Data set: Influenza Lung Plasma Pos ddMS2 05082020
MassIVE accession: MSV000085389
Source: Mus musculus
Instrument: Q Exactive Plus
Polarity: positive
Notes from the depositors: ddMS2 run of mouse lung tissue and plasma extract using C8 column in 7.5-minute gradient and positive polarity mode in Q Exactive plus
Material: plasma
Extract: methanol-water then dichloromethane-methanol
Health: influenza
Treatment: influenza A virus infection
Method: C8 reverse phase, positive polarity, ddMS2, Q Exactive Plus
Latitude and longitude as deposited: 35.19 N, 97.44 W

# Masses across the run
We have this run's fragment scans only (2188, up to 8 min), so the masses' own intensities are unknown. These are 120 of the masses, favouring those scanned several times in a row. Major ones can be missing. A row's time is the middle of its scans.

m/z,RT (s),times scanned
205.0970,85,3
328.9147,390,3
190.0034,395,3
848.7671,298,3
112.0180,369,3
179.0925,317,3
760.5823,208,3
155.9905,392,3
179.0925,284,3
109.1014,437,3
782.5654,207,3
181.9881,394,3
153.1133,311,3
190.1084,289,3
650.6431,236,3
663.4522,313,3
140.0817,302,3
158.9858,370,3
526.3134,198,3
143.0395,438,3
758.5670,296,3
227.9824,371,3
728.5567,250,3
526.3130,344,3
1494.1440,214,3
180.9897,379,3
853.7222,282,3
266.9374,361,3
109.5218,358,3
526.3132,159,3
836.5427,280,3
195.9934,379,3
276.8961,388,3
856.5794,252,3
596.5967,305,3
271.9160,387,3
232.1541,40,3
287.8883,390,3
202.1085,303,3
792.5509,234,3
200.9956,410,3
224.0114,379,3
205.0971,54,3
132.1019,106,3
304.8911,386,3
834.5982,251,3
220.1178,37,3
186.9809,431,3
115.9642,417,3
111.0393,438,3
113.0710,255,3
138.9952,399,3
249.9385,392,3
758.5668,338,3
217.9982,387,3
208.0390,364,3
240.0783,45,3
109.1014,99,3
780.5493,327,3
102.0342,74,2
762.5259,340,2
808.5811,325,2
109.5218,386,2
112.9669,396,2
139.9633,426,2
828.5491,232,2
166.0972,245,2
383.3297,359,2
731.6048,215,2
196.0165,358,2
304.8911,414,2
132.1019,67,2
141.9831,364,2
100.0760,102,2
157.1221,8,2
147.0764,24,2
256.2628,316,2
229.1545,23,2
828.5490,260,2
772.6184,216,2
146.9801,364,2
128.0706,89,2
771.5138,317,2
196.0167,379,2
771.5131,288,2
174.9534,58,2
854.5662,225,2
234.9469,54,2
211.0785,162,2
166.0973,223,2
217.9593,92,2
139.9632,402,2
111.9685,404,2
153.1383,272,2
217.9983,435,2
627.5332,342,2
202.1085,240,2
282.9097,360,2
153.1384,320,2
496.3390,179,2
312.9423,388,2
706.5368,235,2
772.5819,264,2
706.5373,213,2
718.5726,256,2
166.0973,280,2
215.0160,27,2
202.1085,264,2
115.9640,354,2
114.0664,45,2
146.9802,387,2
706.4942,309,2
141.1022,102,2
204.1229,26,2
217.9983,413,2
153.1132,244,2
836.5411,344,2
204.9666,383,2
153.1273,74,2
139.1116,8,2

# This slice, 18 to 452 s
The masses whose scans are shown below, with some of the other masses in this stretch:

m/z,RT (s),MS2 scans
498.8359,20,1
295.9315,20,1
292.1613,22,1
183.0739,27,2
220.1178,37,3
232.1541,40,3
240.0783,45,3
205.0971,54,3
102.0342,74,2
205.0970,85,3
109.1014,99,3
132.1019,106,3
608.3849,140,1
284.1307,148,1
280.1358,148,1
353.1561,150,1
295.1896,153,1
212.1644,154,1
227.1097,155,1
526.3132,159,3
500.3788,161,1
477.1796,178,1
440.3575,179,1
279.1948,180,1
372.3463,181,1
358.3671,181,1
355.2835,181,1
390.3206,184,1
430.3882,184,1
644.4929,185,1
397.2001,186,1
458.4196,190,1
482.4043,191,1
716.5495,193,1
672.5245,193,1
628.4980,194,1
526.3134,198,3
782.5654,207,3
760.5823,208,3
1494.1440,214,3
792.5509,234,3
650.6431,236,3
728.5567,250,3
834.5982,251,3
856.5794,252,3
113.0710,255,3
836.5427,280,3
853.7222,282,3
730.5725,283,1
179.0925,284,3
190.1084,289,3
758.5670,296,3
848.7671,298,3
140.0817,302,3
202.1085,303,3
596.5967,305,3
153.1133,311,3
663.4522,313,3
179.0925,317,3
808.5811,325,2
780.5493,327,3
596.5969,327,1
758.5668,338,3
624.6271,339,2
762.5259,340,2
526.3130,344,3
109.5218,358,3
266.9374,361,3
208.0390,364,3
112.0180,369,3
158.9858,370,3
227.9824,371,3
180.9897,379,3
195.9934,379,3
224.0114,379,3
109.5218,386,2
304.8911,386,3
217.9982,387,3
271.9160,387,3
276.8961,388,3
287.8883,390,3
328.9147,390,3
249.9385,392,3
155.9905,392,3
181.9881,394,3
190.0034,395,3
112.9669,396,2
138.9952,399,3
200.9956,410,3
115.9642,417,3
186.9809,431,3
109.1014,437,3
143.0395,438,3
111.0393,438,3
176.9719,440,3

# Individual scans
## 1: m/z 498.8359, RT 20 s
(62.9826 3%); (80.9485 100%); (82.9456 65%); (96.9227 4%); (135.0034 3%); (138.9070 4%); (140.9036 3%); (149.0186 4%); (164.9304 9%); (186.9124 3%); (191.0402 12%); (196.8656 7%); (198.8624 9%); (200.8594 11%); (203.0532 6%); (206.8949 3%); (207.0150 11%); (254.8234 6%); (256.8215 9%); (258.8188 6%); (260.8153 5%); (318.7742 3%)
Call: Reads as inorganic or metal-containing ion.

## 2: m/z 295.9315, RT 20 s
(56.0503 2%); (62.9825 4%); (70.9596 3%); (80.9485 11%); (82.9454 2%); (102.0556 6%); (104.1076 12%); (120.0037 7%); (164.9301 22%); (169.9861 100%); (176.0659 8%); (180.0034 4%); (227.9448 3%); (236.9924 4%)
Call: Not annotated.

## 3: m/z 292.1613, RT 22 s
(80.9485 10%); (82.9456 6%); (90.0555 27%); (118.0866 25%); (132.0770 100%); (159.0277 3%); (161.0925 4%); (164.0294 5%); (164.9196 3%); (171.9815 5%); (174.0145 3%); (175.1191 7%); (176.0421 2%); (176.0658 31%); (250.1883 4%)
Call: By mass alone: 90.0555 C3H8NO2+.

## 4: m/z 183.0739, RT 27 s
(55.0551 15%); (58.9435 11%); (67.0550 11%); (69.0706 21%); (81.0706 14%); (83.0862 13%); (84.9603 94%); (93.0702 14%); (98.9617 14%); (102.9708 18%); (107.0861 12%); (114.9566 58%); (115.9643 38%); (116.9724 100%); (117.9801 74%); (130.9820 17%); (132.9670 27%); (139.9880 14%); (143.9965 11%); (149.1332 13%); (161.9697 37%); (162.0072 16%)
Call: Reads as inorganic or metal-containing ion. This scan alone may not settle the call.

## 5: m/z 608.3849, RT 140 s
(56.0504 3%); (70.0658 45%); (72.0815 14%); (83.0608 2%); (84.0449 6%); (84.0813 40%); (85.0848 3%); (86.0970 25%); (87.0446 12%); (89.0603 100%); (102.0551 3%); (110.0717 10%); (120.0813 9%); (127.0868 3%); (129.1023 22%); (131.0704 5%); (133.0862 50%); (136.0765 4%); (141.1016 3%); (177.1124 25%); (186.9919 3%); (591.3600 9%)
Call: Best ion formula, uncertain: C26H58NO14+.
Assigned peaks: 87.0446 C4H7O2+ | 89.0603 C4H9O2+ | 131.0704 C6H11O3+ | 133.0862 C6H13O3+ | 177.1124 C8H17O4+ | 591.3600 C26H55O14+ loss of NH3

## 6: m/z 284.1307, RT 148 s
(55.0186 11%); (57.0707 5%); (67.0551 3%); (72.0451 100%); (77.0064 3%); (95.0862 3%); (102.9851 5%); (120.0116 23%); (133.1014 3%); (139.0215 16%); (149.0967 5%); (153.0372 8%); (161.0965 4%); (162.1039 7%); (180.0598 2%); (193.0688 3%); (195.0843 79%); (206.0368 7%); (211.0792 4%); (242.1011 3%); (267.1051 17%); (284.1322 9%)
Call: Best ion formula, uncertain: C14H22NO3S+.
Assigned peaks: 55.0186 C3H3O+ | 57.0707 C4H9+ | 72.0451 C3H6NO+ | 102.9851 C3H3O2S+ | 120.0116 C3H6NO2S+ | 139.0215 C7H7OS+ | 149.0967 C10H13O+ | 153.0372 C8H9OS+ | 195.0843 C11H15OS+ loss of C3H7NO2 | 267.1051 C14H19O3S+ loss of NH3 | 284.1322 C14H22NO3S+ (precursor)

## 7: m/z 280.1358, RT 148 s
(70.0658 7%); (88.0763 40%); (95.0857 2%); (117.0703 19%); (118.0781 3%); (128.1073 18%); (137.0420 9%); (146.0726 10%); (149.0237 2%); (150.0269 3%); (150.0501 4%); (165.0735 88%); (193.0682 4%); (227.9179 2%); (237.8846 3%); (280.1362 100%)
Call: C15H21NO2S, seen as [M+H]+. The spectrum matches 2-Methyl-4'-(methylthio)-2-morpholinopropiophenone, CSc1ccc(C(=O)C(C)(C)N2CCOCC2)cc1 (MSI level 2).
Assigned peaks: 70.0658 C4H8N+ | 88.0763 C4H10NO+ from *N1CCOCC1 | 117.0703 C9H9+ | 128.1073 C7H14NO+ from *C(C)(C)N1CCOCC1 | 137.0420 C8H9S+ | 146.0726 C10H10O+• | 165.0735 C10H13S+ | 193.0682 C11H13OS+ from *C(C)(C)C(=O)c1ccc(SC)cc1 | 280.1362 C15H22NO2S+ (precursor)

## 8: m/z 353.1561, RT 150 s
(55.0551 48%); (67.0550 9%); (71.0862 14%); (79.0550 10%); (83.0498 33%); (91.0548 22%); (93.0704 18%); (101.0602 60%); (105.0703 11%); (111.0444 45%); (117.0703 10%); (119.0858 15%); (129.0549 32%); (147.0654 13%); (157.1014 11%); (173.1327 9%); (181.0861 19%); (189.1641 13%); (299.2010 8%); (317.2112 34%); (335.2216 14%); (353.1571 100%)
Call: Ion formula C16H26NaO7+; adduct and structure open. This ion alone may not settle the call.
Assigned peaks: 55.0551 C4H7+ | 67.0550 C5H7+ | 71.0862 C5H11+ | 79.0550 C6H7+ | 83.0498 C5H7O+ | 91.0548 C7H7+ | 93.0704 C7H9+ | 101.0602 C5H9O2+ | 105.0703 C8H9+ | 111.0444 C6H7O2+ | 117.0703 C9H9+ | 119.0858 C9H11+ | 129.0549 C6H9O3+ | 147.0654 C6H11O4+ | 157.1014 C12H13+ | 173.1327 C13H17+ | 181.0861 C10H13O3+ | 189.1641 C14H21+ | 353.1571 C16H26NaO7+ (precursor)

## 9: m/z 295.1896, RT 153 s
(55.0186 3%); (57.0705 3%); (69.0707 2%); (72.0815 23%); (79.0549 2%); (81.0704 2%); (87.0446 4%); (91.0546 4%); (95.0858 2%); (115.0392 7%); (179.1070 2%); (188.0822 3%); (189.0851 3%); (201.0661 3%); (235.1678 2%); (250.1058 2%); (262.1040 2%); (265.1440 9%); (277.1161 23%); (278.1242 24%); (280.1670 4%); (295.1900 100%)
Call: Best ion formula, uncertain: C17H27O4+.

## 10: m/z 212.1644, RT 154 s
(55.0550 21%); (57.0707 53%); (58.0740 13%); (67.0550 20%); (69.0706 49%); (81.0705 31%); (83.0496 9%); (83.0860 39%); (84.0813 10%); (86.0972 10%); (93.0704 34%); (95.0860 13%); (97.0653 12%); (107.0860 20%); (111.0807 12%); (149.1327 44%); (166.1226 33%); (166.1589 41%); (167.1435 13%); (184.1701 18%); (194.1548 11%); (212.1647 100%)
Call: Ion formula C12H22NO2+; adduct and structure open. This scan alone may not settle the call.
Assigned peaks: 55.0550 C4H7+ | 57.0707 C4H9+ | 67.0550 C5H7+ | 69.0706 C5H9+ | 81.0705 C6H9+ | 83.0496 C5H7O+ | 83.0860 C6H11+ | 84.0813 C5H10N+ | 86.0972 C5H12N+ | 93.0704 C7H9+ | 95.0860 C7H11+ | 97.0653 C6H9O+ | 107.0860 C8H11+ | 111.0807 C7H11O+ | 149.1327 C11H17+ loss of CH5NO2 | 166.1226 C10H16NO+ loss of C2H6O | 166.1589 C11H20N+ loss of CH2O2 | 167.1435 C11H19O+ loss of CH3NO | 184.1701 C11H22NO+ loss of CO | 194.1548 C12H20NO+ loss of H2O | 212.1647 C12H22NO2+ (precursor)

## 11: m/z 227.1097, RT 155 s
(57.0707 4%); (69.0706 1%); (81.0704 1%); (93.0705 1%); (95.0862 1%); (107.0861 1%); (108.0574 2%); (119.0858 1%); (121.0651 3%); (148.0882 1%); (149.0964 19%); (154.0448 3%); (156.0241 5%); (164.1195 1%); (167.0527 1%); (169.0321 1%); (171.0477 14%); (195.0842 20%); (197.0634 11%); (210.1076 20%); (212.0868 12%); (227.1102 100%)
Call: C12H19O2S+; most likely C12H18O2S as [M+H]+. No structure assigned.
Assigned peaks: 57.0707 C4H9+ | 121.0651 C8H9O+ | 149.0964 C10H13O+ loss of C2H6OS | 154.0448 C8H10OS+• | 156.0241 C7H8O2S+• | 167.0527 C9H11OS+ loss of C3H8O | 169.0321 C8H9O2S+ loss of C4H10 | 171.0477 C8H11O2S+ loss of C4H8 | 195.0842 C11H15OS+ loss of CH4O | 197.0634 C10H13O2S+ loss of C2H6 | 210.1076 C12H18OS+• | 212.0868 C11H16O2S+• | 227.1102 C12H19O2S+ (precursor)

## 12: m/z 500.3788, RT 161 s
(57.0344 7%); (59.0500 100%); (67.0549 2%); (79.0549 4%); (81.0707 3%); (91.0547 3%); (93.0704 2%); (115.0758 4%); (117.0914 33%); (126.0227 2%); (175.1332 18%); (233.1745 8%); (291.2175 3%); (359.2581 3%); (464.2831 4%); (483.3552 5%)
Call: Likely PPG (8), CC(O)COC(C)COC(C)COC(C)COC(C)COC(C)COC(C)COC(C)CO (C24H50O9, [M+NH4]+). Class: Organooxygen compounds.
Candidates for C24H50O9 [M+NH4]+, with the chance of each: PPG (8), CC(O)COC(C)COC(C)COC(C)COC(C)COC(C)COC(C)COC(C)CO 0.71 | CC(O)COC(C)COC(C)COC(C)COCC(C)OCC(C)OCC(C)OCC(C)O 0.06 | other 0.23
Assigned peaks: 57.0344 C3H5O+ | 59.0500 C3H7O+ | 115.0758 C6H11O2+ | 117.0914 C6H13O2+ | 175.1332 C9H19O3+ | 483.3552 C24H51O9+ loss of NH3

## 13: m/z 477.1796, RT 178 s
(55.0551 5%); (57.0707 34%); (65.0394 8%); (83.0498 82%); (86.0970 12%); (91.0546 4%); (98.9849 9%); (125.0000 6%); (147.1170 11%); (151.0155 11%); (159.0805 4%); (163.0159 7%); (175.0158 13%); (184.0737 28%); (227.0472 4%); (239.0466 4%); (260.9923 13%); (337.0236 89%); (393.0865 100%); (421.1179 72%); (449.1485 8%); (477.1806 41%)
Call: By mass alone: 147.1170 C11H15+, 86.0970 C5H12N+, 83.0498 C5H7O+, 65.0394 C5H5+, 57.0707 C4H9+, 55.0551 C4H7+.

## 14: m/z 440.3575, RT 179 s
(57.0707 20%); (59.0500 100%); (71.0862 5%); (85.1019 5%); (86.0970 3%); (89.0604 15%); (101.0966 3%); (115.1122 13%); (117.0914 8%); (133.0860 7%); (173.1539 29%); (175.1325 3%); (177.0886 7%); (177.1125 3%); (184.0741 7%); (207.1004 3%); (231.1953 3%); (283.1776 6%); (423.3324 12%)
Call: C22H50NO7+; most likely C22H46O7 as [M+NH4]+. No structure assigned.
Candidates for C22H46O7 [M+NH4]+, with the chance of each: CCCCOCC(C)OCC(C)OCC(C)OCC(C)OCC(C)OCC(C)O 0.22 | CCCCOC(C)COC(C)COC(C)COC(C)COC(C)COC(C)CO 0.12 | other 0.66
Assigned peaks: 57.0707 C4H9+ | 59.0500 C3H7O+ | 71.0862 C5H11+ | 85.1019 C6H13+ | 89.0604 C4H9O2+ | 115.1122 C7H15O+ | 117.0914 C6H13O2+ | 133.0860 C6H13O3+ | 173.1539 C10H21O2+ | 283.1776 C12H27O7+ | 423.3324 C22H47O7+ loss of NH3

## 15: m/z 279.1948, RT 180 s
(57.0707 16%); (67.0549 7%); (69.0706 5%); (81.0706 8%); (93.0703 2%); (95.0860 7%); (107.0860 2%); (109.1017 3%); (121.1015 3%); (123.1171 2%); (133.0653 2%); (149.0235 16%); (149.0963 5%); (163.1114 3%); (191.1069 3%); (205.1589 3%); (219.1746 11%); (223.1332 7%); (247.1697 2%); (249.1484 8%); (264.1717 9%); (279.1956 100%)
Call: Ion formula C17H27O3+; adduct and structure open.
Assigned peaks: 57.0707 C4H9+ | 67.0549 C5H7+ | 69.0706 C5H9+ | 81.0706 C6H9+ | 93.0703 C7H9+ | 95.0860 C7H11+ | 107.0860 C8H11+ | 109.1017 C8H13+ | 121.1015 C9H13+ | 123.1171 C9H15+ | 133.0653 C9H9O+ | 149.0963 C10H13O+ | 191.1069 C12H15O2+ loss of C5H12O | 205.1589 C14H21O+ loss of C3H6O2 | 219.1746 C15H23O+ loss of C2H4O2 | 223.1332 C13H19O3+ loss of C4H8 | 247.1697 C16H23O2+ loss of CH4O | 279.1956 C17H27O3+ (precursor)

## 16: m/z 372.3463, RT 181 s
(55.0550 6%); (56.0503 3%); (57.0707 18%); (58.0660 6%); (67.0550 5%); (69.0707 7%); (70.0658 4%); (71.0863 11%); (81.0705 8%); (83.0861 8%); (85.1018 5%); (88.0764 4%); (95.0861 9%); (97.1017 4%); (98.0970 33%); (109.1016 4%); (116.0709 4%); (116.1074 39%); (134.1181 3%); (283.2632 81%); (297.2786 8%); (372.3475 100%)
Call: Ion formula C22H46NO3+; adduct and structure open.
Assigned peaks: 55.0550 C4H7+ | 56.0503 C3H6N+ | 57.0707 C4H9+ | 58.0660 C3H8N+ | 67.0550 C5H7+ | 69.0707 C5H9+ | 70.0658 C4H8N+ | 71.0863 C5H11+ | 81.0705 C6H9+ | 83.0861 C6H11+ | 85.1018 C6H13+ | 88.0764 C4H10NO+ | 95.0861 C7H11+ | 97.1017 C7H13+ | 98.0970 C6H12N+ | 109.1016 C8H13+ | 116.0709 C5H10NO2+ | 116.1074 C6H14NO+ | 134.1181 C6H16NO2+ | 283.2632 C18H35O2+ loss of C4H11NO | 372.3475 C22H46NO3+ (precursor)

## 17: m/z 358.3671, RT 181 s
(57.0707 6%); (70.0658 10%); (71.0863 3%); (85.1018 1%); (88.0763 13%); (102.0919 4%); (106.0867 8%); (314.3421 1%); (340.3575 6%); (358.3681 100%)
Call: Ion formula C22H48NO2+; adduct and structure open.
Assigned peaks: 57.0707 C4H9+ | 71.0863 C5H11+ | 85.1018 C6H13+ | 314.3421 C20H44NO+ loss of C2H4O | 340.3575 C22H46NO+ loss of H2O | 358.3681 C22H48NO2+ (precursor)

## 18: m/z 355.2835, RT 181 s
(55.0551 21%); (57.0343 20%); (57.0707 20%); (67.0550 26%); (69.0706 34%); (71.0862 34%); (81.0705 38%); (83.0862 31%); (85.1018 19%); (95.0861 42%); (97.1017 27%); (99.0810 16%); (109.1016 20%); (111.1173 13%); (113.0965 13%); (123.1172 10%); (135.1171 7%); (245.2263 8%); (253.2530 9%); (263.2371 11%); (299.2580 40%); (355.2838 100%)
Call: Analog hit: MG 16:1 | [M+H-H2O]+ | delta +44.0262 | +C2H4O. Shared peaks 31, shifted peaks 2. Ion formula C21H39O4+. The scaffold is a hypothesis.
Assigned peaks: 55.0551 C4H7+ | 57.0343 C3H5O+ | 57.0707 C4H9+ | 67.0550 C5H7+ | 69.0706 C5H9+ | 71.0862 C5H11+ | 81.0705 C6H9+ | 83.0862 C6H11+ | 85.1018 C6H13+ | 95.0861 C7H11+ | 97.1017 C7H13+ | 99.0810 C6H11O+ | 109.1016 C8H13+ | 111.1173 C8H15+ | 113.0965 C7H13O+ | 123.1172 C9H15+ | 135.1171 C10H15+ | 263.2371 C18H31O+ loss of C3H8O3 | 355.2838 C21H39O4+ (precursor)

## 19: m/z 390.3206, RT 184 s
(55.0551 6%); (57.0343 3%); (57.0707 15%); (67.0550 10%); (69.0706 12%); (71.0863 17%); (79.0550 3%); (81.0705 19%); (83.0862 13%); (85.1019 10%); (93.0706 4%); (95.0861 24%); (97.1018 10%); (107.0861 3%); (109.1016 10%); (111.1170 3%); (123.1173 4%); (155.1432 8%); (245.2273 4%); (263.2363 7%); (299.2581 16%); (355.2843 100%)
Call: Tentatively the lipid MG 18:1;O (C21H40O5, [M+NH4]+).
Assigned peaks: 55.0551 C4H7+ | 57.0707 C4H9+ | 67.0550 C5H7+ | 69.0706 C5H9+ | 71.0863 C5H11+ | 81.0705 C6H9+ | 83.0862 C6H11+ | 85.1019 C6H13+ | 93.0706 C7H9+ | 95.0861 C7H11+ | 97.1018 C7H13+ | 109.1016 C8H13+ | 123.1173 C9H15+ | 155.1432 C10H19O+ | 245.2273 C18H29+ | 299.2581 C18H35O3+ loss of C3H9NO2 | 355.2843 C21H39O4+ loss of H2O + NH3

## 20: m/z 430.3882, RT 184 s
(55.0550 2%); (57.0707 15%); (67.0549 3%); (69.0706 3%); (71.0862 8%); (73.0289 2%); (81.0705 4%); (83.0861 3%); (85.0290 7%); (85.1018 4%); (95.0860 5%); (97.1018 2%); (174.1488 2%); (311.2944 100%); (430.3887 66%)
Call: Ion formula C25H52NO4+; adduct and structure open.
Assigned peaks: 57.0707 C4H9+ | 71.0862 C5H11+ | 85.0290 C4H5O2+ | 85.1018 C6H13+ | 95.0860 C7H11+ | 311.2944 C20H39O2+ | 430.3887 C25H52NO4+ (precursor)

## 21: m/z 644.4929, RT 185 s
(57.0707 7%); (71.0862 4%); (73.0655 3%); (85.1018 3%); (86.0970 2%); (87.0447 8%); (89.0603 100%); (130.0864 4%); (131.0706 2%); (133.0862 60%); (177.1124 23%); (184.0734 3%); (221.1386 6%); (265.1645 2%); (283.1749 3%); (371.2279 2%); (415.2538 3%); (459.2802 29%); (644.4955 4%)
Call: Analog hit: Polidocanol | CCCCCCCCCCCCOCCOCCOCCOCCOCCOCCOCCOCCOCCO | [M+NH4]+ | delta +44.0262 | +C2H4O. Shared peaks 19, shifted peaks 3. Ion C32H70NO11+, neutral C32H66O11. The scaffold is a hypothesis.
Assigned peaks: 57.0707 C4H9+ | 71.0862 C5H11+ | 73.0655 C4H9O+ | 85.1018 C6H13+ | 87.0447 C4H7O2+ | 89.0603 C4H9O2+ | 131.0706 C6H11O3+ | 133.0862 C6H13O3+ | 177.1124 C8H17O4+ | 221.1386 C10H21O5+ | 265.1645 C12H25O6+ | 371.2279 C16H35O9+ | 415.2538 C18H39O10+ | 459.2802 C20H43O11+ | 644.4955 C32H70NO11+ (precursor)

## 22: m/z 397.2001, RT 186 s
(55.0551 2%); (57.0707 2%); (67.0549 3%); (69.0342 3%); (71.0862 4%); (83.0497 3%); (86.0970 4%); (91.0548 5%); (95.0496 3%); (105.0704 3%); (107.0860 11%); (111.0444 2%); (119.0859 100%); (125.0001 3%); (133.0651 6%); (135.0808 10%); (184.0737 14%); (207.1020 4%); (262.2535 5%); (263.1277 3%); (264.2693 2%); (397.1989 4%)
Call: Best ion formula, uncertain: C24H29O5+.
Assigned peaks: 91.0548 C7H7+ | 107.0860 C8H11+ | 119.0859 C9H11+ | 133.0651 C9H9O+ | 135.0808 C9H11O+ | 397.1989 C24H29O5+ (precursor)

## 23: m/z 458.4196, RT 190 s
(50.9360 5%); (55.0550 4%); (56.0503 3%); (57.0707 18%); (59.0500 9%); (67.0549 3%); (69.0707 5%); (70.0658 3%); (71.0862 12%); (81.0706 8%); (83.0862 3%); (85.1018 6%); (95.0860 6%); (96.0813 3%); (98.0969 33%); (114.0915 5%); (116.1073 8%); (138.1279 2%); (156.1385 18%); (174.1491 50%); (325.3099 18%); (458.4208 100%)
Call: Ion formula C27H56NO4+; adduct and structure open. Class: Fatty Acyls.
Candidates for C27H55NO4 [M+H]+, with the chance of each: CCCCCCCCCCCCCCCCCC(=O)OC(C)CN(CC(C)O)CC(C)O (in silico) 0.12 | other 0.88
Assigned peaks: 55.0550 C4H7+ | 56.0503 C3H6N+ | 57.0707 C4H9+ | 59.0500 C3H7O+ | 67.0549 C5H7+ | 69.0707 C5H9+ | 70.0658 C4H8N+ | 71.0862 C5H11+ | 81.0706 C6H9+ | 83.0862 C6H11+ | 85.1018 C6H13+ | 95.0860 C7H11+ | 96.0813 C6H10N+ | 98.0969 C6H12N+ | 114.0915 C6H12NO+ | 116.1073 C6H14NO+ | 138.1279 C9H16N+ | 156.1385 C9H18NO+ | 174.1491 C9H20NO2+ | 458.4208 C27H56NO4+ (precursor)

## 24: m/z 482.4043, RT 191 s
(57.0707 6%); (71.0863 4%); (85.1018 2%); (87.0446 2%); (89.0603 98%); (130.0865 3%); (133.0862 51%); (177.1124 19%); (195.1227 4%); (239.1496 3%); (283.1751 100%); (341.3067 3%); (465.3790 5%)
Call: C25H56NO7+; most likely C25H52O7 as [M+NH4]+. No structure assigned. Class: Organooxygen compounds.
Candidates for C25H52O7 [M+NH4]+, with the chance of each: CCCCCCCCCCCCCOCCOCCOCCOCCOCCOCCO 0.28 | CCCCCCCCCCCC(C)OCCOCCOCCOCCOCCOCCO (in silico) 0.06 | other 0.66
Assigned peaks: 57.0707 C4H9+ | 71.0863 C5H11+ | 195.1227 C8H19O5+ | 283.1751 C12H27O7+ | 465.3790 C25H53O7+ loss of NH3

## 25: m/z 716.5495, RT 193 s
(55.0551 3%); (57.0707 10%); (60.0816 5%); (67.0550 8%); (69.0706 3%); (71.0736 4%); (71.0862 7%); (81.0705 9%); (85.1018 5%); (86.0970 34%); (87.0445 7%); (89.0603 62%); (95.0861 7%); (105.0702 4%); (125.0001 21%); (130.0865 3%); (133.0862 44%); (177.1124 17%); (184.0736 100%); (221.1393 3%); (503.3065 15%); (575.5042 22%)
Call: By mass alone: 95.0861 C7H11+, 89.0603 C4H9O2+, 87.0445 C4H7O2+, 86.0970 C5H12N+, 81.0705 C6H9+, 71.0862 C5H11+, 67.0550 C5H7+, 60.0816 C3H10N+, 57.0707 C4H9+. Possible markers: 89.0603 (polyethylene glycol unit).

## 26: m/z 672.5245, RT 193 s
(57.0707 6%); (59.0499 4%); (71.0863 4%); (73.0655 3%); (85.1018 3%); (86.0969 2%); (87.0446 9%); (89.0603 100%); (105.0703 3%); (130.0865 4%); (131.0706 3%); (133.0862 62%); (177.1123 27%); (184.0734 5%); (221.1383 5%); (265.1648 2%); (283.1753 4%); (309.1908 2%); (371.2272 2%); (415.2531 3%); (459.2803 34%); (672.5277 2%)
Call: C34H74NO11+; most likely C34H70O11 as [M+NH4]+. No structure assigned.
Candidates for C34H70O11 [M+NH4]+, with the chance of each: CCCCCCCCCCCCCCOCCOCCOCCOCCOCCOCCOCCOCCOCCOCCO 0.28 | CCCCCCCCCCCCC(C)OCCOCCOCCOCCOCCOCCOCCOCCOCCOCCO (in silico) 0.05 | other 0.67
Assigned peaks: 57.0707 C4H9+ | 59.0499 C3H7O+ | 71.0863 C5H11+ | 87.0446 C4H7O2+ | 89.0603 C4H9O2+ | 133.0862 C6H13O3+ | 177.1123 C8H17O4+ | 221.1383 C10H21O5+ | 459.2803 C20H43O11+ | 672.5277 C34H74NO11+ (precursor)

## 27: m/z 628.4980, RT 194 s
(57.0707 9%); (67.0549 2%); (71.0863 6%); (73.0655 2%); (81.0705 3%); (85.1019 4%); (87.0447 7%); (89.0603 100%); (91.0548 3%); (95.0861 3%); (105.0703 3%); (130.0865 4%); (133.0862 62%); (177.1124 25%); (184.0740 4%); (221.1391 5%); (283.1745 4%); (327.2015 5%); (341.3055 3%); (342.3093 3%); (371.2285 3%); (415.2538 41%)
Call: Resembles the [M+NH4]+ spectrum of Polidocanol (CCCCCCCCCCCCOCCOCCOCCOCCOCCOCCOCCOCCOCCO, m/z 600.4681); the precursor differs by +C2H4. (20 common, 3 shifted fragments) Ion C32H70NO10+, neutral C32H66O10. Treat the relationship as a lead only.
Assigned peaks: 57.0707 C4H9+ | 71.0863 C5H11+ | 73.0655 C4H9O+ | 85.1019 C6H13+ | 87.0447 C4H7O2+ | 89.0603 C4H9O2+ | 133.0862 C6H13O3+ | 177.1124 C8H17O4+ | 221.1391 C10H21O5+ | 327.2015 C14H31O8+ | 371.2285 C16H35O9+ | 415.2538 C18H39O10+

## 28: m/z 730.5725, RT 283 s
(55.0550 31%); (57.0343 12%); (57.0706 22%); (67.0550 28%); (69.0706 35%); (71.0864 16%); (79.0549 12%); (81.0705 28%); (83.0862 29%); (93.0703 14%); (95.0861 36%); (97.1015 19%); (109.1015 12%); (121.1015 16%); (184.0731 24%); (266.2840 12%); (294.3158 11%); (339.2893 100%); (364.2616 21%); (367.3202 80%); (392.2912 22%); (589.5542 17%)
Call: Ion formula C41H81NO7P+; adduct and structure open.
Assigned peaks: 55.0550 C4H7+ | 57.0343 C3H5O+ | 57.0706 C4H9+ | 67.0550 C5H7+ | 69.0706 C5H9+ | 71.0864 C5H11+ | 79.0549 C6H7+ | 81.0705 C6H9+ | 83.0862 C6H11+ | 93.0703 C7H9+ | 95.0861 C7H11+ | 97.1015 C7H13+ | 109.1015 C8H13+ | 121.1015 C9H13+ | 294.3158 C20H40N+ | 339.2893 C21H39O3+ | 364.2616 C18H39NO4P+

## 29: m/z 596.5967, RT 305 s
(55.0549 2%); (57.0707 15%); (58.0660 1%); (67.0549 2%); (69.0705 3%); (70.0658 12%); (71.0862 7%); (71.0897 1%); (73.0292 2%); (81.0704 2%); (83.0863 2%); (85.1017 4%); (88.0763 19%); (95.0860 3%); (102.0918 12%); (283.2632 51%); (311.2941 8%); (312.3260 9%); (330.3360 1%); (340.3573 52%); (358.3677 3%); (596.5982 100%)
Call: Ion formula C38H78NO3+; adduct and structure open.
Assigned peaks: 57.0707 C4H9+ | 69.0705 C5H9+ | 71.0862 C5H11+ | 85.1017 C6H13+ | 95.0860 C7H11+ | 283.2632 C18H35O2+ | 312.3260 C20H42NO+ | 340.3573 C22H46NO+ | 596.5982 C38H78NO3+ (precursor)

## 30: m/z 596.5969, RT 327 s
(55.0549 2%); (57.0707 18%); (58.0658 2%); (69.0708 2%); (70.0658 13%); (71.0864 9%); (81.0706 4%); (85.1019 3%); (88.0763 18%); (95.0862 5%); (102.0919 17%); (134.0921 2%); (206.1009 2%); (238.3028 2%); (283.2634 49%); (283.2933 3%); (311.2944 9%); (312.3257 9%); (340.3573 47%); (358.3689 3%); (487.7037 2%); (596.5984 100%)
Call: Ion formula C38H78NO3+; adduct and structure open.
Assigned peaks: 55.0549 C4H7+ | 57.0707 C4H9+ | 69.0708 C5H9+ | 71.0864 C5H11+ | 81.0706 C6H9+ | 85.1019 C6H13+ | 95.0862 C7H11+ | 283.2634 C18H35O2+ | 311.2944 C20H39O2+ | 340.3573 C22H46NO+ | 358.3689 C22H48NO2+ | 596.5984 C38H78NO3+ (precursor)

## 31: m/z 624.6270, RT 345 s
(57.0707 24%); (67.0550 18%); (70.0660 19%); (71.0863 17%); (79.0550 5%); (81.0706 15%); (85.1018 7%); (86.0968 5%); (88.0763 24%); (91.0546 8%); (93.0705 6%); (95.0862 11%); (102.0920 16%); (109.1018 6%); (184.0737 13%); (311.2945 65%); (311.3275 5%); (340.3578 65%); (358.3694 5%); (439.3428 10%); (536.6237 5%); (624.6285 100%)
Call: Ion formula C40H82NO3+; adduct and structure open.
Candidates for C40H81NO3 [M+H]+, with the chance of each: 2-[2-hydroxyethyl(octadecyl)amino]ethyl octadecanoate, CCCCCCCCCCCCCCCCCCN(CCO)CCOC(=O)CCCCCCCCCCCCCCCCC 0.48 | other 0.52
Assigned peaks: 57.0707 C4H9+ | 67.0550 C5H7+ | 70.0660 C4H8N+ | 71.0863 C5H11+ | 79.0550 C6H7+ | 81.0706 C6H9+ | 85.1018 C6H13+ | 86.0968 C5H12N+ | 88.0763 C4H10NO+ | 91.0546 C7H7+ | 93.0705 C7H9+ | 95.0862 C7H11+ | 102.0920 C5H12NO+ | 109.1018 C8H13+ | 311.2945 C20H39O2+ | 340.3578 C22H46NO+ | 358.3694 C22H48NO2+ | 624.6285 C40H82NO3+ (precursor)

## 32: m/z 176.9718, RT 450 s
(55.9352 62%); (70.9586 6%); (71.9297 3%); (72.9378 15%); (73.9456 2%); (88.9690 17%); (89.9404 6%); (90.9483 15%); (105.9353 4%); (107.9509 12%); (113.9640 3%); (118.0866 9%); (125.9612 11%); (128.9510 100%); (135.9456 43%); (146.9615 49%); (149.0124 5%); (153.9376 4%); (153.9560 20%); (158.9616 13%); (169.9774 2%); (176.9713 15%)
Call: Reads as inorganic or metal-containing ion.

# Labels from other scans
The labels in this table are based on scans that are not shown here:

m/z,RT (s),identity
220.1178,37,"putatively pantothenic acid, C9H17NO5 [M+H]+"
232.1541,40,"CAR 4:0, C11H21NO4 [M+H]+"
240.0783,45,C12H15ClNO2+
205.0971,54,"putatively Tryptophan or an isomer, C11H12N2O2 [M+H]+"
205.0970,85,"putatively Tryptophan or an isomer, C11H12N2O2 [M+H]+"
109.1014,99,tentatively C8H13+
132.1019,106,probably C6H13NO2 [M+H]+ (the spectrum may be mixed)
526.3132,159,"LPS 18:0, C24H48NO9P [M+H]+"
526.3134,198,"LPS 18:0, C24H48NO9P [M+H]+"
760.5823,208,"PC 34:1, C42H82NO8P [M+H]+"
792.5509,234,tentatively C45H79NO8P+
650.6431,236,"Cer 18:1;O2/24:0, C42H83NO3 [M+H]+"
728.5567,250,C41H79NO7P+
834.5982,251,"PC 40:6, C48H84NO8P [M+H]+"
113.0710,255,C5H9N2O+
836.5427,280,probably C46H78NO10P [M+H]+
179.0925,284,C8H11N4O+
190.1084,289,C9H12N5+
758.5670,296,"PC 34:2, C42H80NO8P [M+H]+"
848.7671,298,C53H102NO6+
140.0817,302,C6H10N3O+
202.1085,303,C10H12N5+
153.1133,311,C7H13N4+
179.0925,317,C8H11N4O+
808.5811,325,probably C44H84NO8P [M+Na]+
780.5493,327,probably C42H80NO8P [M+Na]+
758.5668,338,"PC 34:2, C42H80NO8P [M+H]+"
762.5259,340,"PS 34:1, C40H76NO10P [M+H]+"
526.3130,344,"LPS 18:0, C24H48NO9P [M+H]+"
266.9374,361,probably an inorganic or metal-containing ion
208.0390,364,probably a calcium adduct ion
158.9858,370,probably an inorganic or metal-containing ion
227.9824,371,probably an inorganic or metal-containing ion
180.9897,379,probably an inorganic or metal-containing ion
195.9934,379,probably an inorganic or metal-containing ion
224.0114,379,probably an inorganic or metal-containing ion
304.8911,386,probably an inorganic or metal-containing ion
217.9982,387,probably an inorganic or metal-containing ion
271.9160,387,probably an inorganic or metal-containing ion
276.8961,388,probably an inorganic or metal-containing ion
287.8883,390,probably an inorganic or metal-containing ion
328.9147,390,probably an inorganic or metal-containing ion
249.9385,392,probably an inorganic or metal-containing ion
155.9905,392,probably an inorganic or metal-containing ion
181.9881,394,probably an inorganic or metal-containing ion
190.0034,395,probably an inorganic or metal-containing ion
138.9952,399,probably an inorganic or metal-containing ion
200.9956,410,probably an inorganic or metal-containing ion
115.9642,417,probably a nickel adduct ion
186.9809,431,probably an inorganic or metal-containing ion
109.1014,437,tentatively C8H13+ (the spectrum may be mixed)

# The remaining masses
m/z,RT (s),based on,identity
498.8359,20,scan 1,probably an inorganic or metal-containing ion
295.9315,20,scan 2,no label
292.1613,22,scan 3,no label
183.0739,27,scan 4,probably an inorganic or metal-containing ion
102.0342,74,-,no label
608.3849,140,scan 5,tentatively C26H58NO14+
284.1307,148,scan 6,tentatively C14H22NO3S+
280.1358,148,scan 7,"putatively 2-Methyl-4'-(methylthio)-2-morpholinopropiophenone, C15H21NO2S [M+H]+, usually a lab contaminant"
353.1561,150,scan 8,probably C16H26NaO7+
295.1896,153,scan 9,tentatively C17H27O4+
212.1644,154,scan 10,probably C12H22NO2+
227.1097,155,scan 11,probably C12H18O2S [M+H]+
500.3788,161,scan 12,"likely PPG (8), C24H50O9 [M+NH4]+, usually a lab contaminant"
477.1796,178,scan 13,no label
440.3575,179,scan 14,probably C22H46O7 [M+NH4]+
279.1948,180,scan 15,C17H27O3+
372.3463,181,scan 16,C22H46NO3+
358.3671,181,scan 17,C22H48NO2+
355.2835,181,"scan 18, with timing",probably [M+H-H2O]+ of the molecule that gives 390.3206 (tentatively MG 18:1;O)
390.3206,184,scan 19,"tentatively MG 18:1;O, C21H40O5 [M+NH4]+"
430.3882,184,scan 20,C25H52NO4+
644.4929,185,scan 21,"probably C32H66O11 [M+NH4]+, in a PEG-type series, so probably a contaminant"
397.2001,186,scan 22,tentatively C24H29O5+
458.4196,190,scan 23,C27H56NO4+
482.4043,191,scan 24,probably C25H52O7 [M+NH4]+
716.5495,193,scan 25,no label
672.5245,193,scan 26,probably C34H70O11 [M+NH4]+
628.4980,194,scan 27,probably C32H66O10 [M+NH4]+
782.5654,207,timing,probably [M+Na]+ of the molecule that gives 760.5823 (PC 34:1)
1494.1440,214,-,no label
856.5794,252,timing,probably [M+Na]+ of the molecule that gives 834.5982 (PC 40:6)
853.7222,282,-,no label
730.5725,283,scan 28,C41H81NO7P+
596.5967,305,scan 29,C38H78NO3+
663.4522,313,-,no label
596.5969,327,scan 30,C38H78NO3+
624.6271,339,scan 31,C40H82NO3+
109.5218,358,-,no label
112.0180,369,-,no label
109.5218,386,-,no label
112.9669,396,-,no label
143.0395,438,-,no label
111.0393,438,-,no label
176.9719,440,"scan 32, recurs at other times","probably an inorganic or metal-containing ion (perhaps background, or a peak's tail)"

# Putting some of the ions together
- At 184 s, 2 masses probably come from one molecule, tentatively MG 18:1;O (C21H40O5): 390.3206 [M+NH4]+ and 355.2835 [M+H-H2O]+.
- At 208 s, 2 masses probably come from one molecule, PC 34:1 (C42H82NO8P): 760.5823 [M+H]+ and 782.5654 [M+Na]+.
- At 251 s, 2 masses probably come from one molecule, PC 40:6 (C48H84NO8P): 834.5982 [M+H]+ and 856.5794 [M+Na]+.